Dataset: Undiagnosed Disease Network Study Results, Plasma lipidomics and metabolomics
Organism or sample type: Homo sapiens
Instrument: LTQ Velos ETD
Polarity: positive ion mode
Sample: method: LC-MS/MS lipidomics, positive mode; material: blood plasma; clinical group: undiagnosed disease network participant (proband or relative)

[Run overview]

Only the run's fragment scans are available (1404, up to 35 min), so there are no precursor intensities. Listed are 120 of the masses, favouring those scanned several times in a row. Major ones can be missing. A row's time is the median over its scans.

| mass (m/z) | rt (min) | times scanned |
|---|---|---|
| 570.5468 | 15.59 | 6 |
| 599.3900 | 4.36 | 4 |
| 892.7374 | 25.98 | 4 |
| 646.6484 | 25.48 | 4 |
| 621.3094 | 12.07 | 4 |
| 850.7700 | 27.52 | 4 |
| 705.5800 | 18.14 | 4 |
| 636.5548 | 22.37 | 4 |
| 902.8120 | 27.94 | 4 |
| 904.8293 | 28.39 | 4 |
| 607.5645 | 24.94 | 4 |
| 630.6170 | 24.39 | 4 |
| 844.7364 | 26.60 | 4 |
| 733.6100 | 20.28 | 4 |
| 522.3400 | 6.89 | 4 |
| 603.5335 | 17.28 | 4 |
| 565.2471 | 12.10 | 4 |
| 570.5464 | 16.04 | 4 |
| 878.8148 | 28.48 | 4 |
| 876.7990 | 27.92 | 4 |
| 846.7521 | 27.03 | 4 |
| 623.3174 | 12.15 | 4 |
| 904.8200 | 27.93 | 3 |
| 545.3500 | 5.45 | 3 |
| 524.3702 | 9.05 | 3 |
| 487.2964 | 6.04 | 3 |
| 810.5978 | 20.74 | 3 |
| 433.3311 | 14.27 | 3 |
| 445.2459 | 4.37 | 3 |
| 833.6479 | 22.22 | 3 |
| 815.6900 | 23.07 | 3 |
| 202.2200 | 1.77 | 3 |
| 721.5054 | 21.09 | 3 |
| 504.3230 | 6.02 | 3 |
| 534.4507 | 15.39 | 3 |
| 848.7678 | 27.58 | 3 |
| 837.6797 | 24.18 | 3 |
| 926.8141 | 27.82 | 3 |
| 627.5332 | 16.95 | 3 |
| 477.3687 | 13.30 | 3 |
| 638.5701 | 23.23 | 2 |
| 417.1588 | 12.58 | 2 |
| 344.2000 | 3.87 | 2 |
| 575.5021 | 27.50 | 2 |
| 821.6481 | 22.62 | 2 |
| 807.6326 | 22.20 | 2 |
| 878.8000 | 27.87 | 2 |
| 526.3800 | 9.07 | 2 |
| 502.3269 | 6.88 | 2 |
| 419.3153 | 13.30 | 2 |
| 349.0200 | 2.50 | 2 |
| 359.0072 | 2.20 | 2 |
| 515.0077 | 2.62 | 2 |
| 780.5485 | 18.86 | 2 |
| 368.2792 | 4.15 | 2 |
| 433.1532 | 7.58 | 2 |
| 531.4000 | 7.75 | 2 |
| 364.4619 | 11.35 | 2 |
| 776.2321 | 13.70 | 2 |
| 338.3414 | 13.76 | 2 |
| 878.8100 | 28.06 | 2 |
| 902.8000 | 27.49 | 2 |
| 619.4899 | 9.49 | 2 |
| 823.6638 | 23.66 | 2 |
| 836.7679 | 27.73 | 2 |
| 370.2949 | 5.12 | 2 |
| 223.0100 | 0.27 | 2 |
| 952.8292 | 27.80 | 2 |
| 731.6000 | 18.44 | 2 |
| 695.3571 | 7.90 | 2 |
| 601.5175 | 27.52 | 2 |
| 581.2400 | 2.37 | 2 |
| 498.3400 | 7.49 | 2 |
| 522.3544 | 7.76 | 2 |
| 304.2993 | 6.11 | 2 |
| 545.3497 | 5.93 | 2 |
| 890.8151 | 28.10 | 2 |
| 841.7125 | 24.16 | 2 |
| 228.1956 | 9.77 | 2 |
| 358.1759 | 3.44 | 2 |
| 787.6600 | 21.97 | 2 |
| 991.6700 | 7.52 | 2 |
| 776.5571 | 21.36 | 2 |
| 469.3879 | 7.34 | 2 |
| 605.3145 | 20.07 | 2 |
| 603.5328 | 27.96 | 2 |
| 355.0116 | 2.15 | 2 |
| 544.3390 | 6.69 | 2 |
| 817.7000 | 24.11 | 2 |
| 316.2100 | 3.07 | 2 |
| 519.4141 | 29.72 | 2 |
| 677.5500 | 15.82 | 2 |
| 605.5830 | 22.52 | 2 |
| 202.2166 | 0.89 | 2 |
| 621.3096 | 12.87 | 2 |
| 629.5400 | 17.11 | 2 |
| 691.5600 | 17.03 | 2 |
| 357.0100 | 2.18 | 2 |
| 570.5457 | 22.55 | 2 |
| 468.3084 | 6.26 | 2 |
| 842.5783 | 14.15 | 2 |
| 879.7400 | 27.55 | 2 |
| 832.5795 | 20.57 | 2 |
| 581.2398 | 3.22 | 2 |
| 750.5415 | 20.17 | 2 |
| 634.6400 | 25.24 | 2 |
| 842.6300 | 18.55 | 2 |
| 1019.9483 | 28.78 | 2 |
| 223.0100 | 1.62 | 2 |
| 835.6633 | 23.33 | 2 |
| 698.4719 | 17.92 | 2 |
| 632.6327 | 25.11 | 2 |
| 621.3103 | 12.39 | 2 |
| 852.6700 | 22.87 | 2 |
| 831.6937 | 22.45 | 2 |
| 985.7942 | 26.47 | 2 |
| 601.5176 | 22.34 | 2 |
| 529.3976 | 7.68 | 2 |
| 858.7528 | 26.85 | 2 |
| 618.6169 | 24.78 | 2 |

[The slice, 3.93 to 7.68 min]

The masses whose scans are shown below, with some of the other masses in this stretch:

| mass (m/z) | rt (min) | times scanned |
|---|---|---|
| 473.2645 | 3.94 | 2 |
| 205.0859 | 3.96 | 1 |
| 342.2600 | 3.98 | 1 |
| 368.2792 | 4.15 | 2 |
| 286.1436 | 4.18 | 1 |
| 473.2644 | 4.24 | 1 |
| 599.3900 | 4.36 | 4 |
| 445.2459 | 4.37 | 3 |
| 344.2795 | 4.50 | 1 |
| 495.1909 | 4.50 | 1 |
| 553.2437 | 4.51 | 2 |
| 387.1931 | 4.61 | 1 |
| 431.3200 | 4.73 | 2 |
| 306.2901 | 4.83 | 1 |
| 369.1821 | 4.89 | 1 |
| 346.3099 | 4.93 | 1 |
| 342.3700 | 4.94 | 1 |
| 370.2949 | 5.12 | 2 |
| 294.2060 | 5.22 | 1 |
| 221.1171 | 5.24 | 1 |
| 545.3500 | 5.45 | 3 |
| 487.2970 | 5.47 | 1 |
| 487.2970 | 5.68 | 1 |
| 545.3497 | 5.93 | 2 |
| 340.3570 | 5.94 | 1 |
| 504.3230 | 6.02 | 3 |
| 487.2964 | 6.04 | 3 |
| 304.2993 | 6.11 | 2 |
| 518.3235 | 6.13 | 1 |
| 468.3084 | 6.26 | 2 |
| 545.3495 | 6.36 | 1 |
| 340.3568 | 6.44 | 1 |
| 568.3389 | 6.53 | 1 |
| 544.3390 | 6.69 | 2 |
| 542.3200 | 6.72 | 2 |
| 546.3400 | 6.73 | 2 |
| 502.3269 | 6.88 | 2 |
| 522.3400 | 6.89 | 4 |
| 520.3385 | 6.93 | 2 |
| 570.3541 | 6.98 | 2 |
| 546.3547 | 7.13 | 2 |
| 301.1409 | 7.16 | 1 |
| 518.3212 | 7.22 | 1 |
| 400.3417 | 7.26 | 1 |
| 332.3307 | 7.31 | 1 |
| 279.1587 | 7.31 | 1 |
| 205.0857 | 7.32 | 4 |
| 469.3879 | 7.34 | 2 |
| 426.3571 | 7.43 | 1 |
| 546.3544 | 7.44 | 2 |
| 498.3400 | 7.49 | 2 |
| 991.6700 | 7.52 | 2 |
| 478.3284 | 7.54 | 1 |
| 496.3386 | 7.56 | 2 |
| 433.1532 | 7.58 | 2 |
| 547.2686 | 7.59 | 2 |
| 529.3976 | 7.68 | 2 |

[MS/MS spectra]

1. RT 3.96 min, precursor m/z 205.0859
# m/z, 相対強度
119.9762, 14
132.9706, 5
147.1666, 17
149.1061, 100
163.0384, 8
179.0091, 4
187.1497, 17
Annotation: Tentative composition C12H13O3+. A better scan would help confirm this. Much of the strong signal is not assigned to this ion.

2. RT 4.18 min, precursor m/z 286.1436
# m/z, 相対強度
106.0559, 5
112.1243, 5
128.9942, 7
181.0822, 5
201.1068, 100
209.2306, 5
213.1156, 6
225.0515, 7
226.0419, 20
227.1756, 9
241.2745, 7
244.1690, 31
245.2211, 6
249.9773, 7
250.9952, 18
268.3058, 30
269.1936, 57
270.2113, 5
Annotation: The ion is C17H20NO3+. A better scan would help confirm this. Much of the strong signal is not assigned to this ion.

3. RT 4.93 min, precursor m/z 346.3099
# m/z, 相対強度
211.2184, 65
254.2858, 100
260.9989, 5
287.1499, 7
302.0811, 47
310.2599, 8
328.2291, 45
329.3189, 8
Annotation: Tentative composition C23H40NO+.

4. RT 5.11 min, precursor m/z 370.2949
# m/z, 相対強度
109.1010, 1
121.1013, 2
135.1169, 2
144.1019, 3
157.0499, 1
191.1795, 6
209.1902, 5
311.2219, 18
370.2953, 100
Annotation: The ion is C21H40NO4+. (p = 1.00) Likely class: Fatty Acyls.

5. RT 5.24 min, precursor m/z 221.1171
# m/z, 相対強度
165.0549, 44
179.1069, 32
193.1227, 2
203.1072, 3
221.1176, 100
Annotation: The ion is C13H17O3+. (p = 1.00)

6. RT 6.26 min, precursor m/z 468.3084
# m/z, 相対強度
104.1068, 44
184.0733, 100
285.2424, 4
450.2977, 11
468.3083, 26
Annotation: Level 3: LPC 14:0 | C22H46NO7P | [M+H]+.

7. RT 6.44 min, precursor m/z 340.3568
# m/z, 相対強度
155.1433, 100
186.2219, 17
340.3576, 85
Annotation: The ion is C22H46NO+. (p = 1.00)

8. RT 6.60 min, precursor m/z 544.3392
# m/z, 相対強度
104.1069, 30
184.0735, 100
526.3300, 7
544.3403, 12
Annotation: Fragments are those of a lysophosphatidylcholine. Mass fits LPC 20:4, C28H50NO7P, as [M+H]+.

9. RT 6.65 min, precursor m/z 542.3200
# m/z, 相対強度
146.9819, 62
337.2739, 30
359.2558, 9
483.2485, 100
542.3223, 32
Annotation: Ion C26H50NNaO7P+, likely [M+Na]+ of C26H50NO7P; structure open. (p = 0.96) Likely class: Glycerophospholipids.

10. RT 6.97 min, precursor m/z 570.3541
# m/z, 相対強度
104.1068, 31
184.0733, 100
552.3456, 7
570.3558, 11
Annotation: Lipid LPC 22:5 (C30H52NO7P, [M+H]+); chains and positions are not fixed. (p = 0.91)

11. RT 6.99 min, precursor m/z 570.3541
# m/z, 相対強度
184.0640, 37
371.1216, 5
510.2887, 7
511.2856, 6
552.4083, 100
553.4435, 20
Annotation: Tentative composition C30H53NO7P+. A better scan would help confirm this. Much of the strong signal is not assigned to this ion.

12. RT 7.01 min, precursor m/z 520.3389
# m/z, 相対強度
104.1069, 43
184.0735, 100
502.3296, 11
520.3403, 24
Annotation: LPC 18:2, C26H50NO7P, [M+H]+; lysophosphatidylcholine by its class-specific fragments.

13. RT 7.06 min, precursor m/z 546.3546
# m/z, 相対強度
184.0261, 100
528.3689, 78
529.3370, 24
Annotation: The ion is C28H53NO7P+. A better scan would help confirm this. Much of the strong signal is not assigned to this ion.

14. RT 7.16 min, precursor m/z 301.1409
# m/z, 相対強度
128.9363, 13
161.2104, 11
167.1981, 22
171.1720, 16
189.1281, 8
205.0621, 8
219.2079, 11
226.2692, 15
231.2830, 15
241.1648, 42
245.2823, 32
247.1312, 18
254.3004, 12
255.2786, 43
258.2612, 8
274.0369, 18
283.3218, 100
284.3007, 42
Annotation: The ion is C16H22NaO4+. This ion alone may not settle the call. Much of the strong signal is not assigned to this ion.

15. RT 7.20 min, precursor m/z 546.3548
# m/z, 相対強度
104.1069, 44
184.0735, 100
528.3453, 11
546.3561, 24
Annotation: Fragments are those of a lysophosphatidylcholine. Mass fits LPC 20:3, C28H52NO7P, as [M+H]+.

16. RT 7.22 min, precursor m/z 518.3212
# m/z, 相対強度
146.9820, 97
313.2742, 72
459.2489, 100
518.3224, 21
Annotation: Losses from the precursor: C3H9N to 459.2489. A weak lead: LPC 16:0, C24H50NO7P, [M+Na]+. (p = 0.64)

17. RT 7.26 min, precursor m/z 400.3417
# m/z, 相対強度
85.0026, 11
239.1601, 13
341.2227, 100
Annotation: The ion is C23H46NO4+. A better scan would help confirm this. Much of the strong signal is not assigned to this ion.

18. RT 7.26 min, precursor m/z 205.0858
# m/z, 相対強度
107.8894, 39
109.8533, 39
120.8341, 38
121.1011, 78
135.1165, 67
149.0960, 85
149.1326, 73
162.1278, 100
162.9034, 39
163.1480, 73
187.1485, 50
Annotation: Tentative composition C12H13O3+. A better scan would help confirm this.

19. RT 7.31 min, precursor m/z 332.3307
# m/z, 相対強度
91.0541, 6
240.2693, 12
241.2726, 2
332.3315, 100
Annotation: [M]+ of C23H42N: Benzyl-dimethyl-tetradecylammonium, CCCCCCCCCCCCCC[N+](C)(C)Cc1ccccc1, or an isomer much like it. (p = 0.97) Likely class: Benzene and substituted derivatives.

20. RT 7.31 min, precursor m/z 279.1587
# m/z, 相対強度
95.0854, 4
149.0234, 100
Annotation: Tentatively Dibutyl phthalate, CCCCOC(=O)c1ccccc1C(=O)OCCCC or a related isomer (C16H22O4, [M+H]+). (p = 0.52) Likely class: Benzene and substituted derivatives.

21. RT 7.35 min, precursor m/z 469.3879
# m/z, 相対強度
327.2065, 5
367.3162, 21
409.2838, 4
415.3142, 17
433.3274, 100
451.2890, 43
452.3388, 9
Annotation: Tentative composition C28H53O5+. A better scan would help confirm this. Much of the strong signal is not assigned to this ion.

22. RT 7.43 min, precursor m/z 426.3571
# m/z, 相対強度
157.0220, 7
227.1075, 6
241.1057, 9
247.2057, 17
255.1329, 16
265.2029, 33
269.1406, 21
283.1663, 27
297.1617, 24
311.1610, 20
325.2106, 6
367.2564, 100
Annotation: The ion is C25H48NO4+. A better scan would help confirm this. Much of the strong signal is not assigned to this ion.

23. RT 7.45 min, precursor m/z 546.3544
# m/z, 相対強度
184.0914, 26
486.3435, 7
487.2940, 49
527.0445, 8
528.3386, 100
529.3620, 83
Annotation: The ion is C28H53NO7P+. A better scan would help confirm this. Much of the strong signal is not assigned to this ion.

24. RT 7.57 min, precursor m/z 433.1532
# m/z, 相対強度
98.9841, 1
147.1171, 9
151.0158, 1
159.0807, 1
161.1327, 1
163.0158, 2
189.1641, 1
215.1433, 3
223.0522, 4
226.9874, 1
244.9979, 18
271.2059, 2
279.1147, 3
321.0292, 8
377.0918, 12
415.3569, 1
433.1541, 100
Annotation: Losses from the precursor: C4H8 to 377.0918. Small ions: 161.1327 C12H17+, 147.1171 C11H15+. Formula candidates: C24H27NaO4P+, score 0.11. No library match.

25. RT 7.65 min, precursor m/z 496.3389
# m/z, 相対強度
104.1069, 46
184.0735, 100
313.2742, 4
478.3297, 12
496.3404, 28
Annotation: Lipid: LPC 16:0 (C24H50NO7P, [M+H]+).

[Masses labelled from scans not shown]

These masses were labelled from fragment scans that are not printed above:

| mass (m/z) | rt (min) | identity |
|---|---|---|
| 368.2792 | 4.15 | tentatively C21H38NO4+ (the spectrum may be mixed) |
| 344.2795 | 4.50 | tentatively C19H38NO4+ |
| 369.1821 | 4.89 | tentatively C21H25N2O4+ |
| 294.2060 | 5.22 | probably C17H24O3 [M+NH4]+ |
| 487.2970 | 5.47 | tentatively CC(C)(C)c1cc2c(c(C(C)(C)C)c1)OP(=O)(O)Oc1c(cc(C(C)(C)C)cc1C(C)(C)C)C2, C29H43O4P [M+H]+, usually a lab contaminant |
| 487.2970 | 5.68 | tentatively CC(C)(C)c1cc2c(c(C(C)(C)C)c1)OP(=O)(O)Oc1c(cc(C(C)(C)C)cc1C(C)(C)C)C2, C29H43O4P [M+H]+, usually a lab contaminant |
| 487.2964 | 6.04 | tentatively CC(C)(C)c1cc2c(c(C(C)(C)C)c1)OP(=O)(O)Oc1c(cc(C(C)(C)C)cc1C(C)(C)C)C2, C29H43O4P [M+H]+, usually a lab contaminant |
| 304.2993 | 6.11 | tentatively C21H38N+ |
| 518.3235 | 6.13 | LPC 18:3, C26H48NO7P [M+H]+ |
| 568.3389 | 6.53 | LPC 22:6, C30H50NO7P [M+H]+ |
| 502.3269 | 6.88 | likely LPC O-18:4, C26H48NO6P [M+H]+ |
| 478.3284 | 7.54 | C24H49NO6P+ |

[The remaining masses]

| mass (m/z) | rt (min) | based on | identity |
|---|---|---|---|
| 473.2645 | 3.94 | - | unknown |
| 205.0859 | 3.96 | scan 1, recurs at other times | tentatively C12H13O3+ (the spectrum may be mixed) (perhaps background, or a peak's tail) |
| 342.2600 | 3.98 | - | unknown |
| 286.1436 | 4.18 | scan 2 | probably C17H20NO3+ (the spectrum may be mixed) |
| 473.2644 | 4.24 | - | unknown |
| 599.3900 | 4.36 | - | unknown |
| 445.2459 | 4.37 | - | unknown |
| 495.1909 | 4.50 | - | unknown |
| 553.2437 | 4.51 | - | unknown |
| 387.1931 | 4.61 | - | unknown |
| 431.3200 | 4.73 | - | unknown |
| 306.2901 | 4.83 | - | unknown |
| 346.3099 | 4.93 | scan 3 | tentatively C23H40NO+ |
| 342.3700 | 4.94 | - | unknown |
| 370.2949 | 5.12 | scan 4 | C21H40NO4+ |
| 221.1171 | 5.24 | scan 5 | C13H17O3+ |
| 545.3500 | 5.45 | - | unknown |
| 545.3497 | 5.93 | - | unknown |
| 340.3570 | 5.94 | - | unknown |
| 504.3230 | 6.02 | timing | probably [M+NH4]+ of the molecule that gives 487.2964 (C29H43O4P), usually a lab contaminant |
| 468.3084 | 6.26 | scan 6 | LPC 14:0, C22H46NO7P [M+H]+ |
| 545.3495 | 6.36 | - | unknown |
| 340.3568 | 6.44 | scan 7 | C22H46NO+ |
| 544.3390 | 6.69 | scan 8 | LPC 20:4, C28H50NO7P [M+H]+ |
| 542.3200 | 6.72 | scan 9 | probably C26H50NO7P [M+Na]+ |
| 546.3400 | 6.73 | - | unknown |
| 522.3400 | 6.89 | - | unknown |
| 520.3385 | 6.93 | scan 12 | LPC 18:2, C26H50NO7P [M+H]+ |
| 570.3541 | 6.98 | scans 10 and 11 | LPC 22:5, C30H52NO7P [M+H]+ |
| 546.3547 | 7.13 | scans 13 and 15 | LPC 20:3, C28H52NO7P [M+H]+ |
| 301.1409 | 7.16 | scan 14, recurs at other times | probably C16H22NaO4+ (the spectrum may be mixed) (perhaps background, or a peak's tail) |
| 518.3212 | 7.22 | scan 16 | tentatively LPC 16:0, C24H50NO7P [M+Na]+ |
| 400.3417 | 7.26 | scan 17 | probably C23H46NO4+ (the spectrum may be mixed) |
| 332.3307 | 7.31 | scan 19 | Benzyl-dimethyl-tetradecylammonium or an isomer, C23H42N [M]+, usually a lab contaminant |
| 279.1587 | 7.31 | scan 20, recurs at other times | tentatively Dibutyl phthalate or an isomer, C16H22O4 [M+H]+, usually a lab contaminant (perhaps background, or a peak's tail) |
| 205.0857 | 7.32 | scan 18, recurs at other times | tentatively C12H13O3+ (perhaps background, or a peak's tail) |
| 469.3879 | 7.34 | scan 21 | tentatively C28H53O5+ (the spectrum may be mixed) |
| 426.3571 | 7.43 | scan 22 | probably C25H48NO4+ (the spectrum may be mixed) |
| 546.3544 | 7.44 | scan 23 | probably C28H53NO7P+ (the spectrum may be mixed) |
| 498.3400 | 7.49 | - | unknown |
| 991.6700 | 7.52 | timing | probably [2M+H]+ of the molecule that gives 496.3386 (LPC 16:0) |
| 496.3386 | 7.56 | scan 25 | LPC 16:0, C24H50NO7P [M+H]+ |
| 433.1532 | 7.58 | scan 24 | unknown |
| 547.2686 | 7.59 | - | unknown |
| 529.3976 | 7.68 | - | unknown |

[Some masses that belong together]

- At 6.04 min, 2 masses probably come from one molecule, tentatively CC(C)(C)c1cc2c(c(C(C)(C)C)c1)OP(=O)(O)Oc1c(cc(C(C)(C)C)cc1C(C)(C)C)C2 (C29H43O4P), usually a lab contaminant: 487.2964 [M+H]+ and 504.3230 [M+NH4]+.
- At 7.56 min, 2 masses probably come from one molecule, LPC 16:0 (C24H50NO7P): 496.3386 [M+H]+ and 991.6700 [2M+H]+.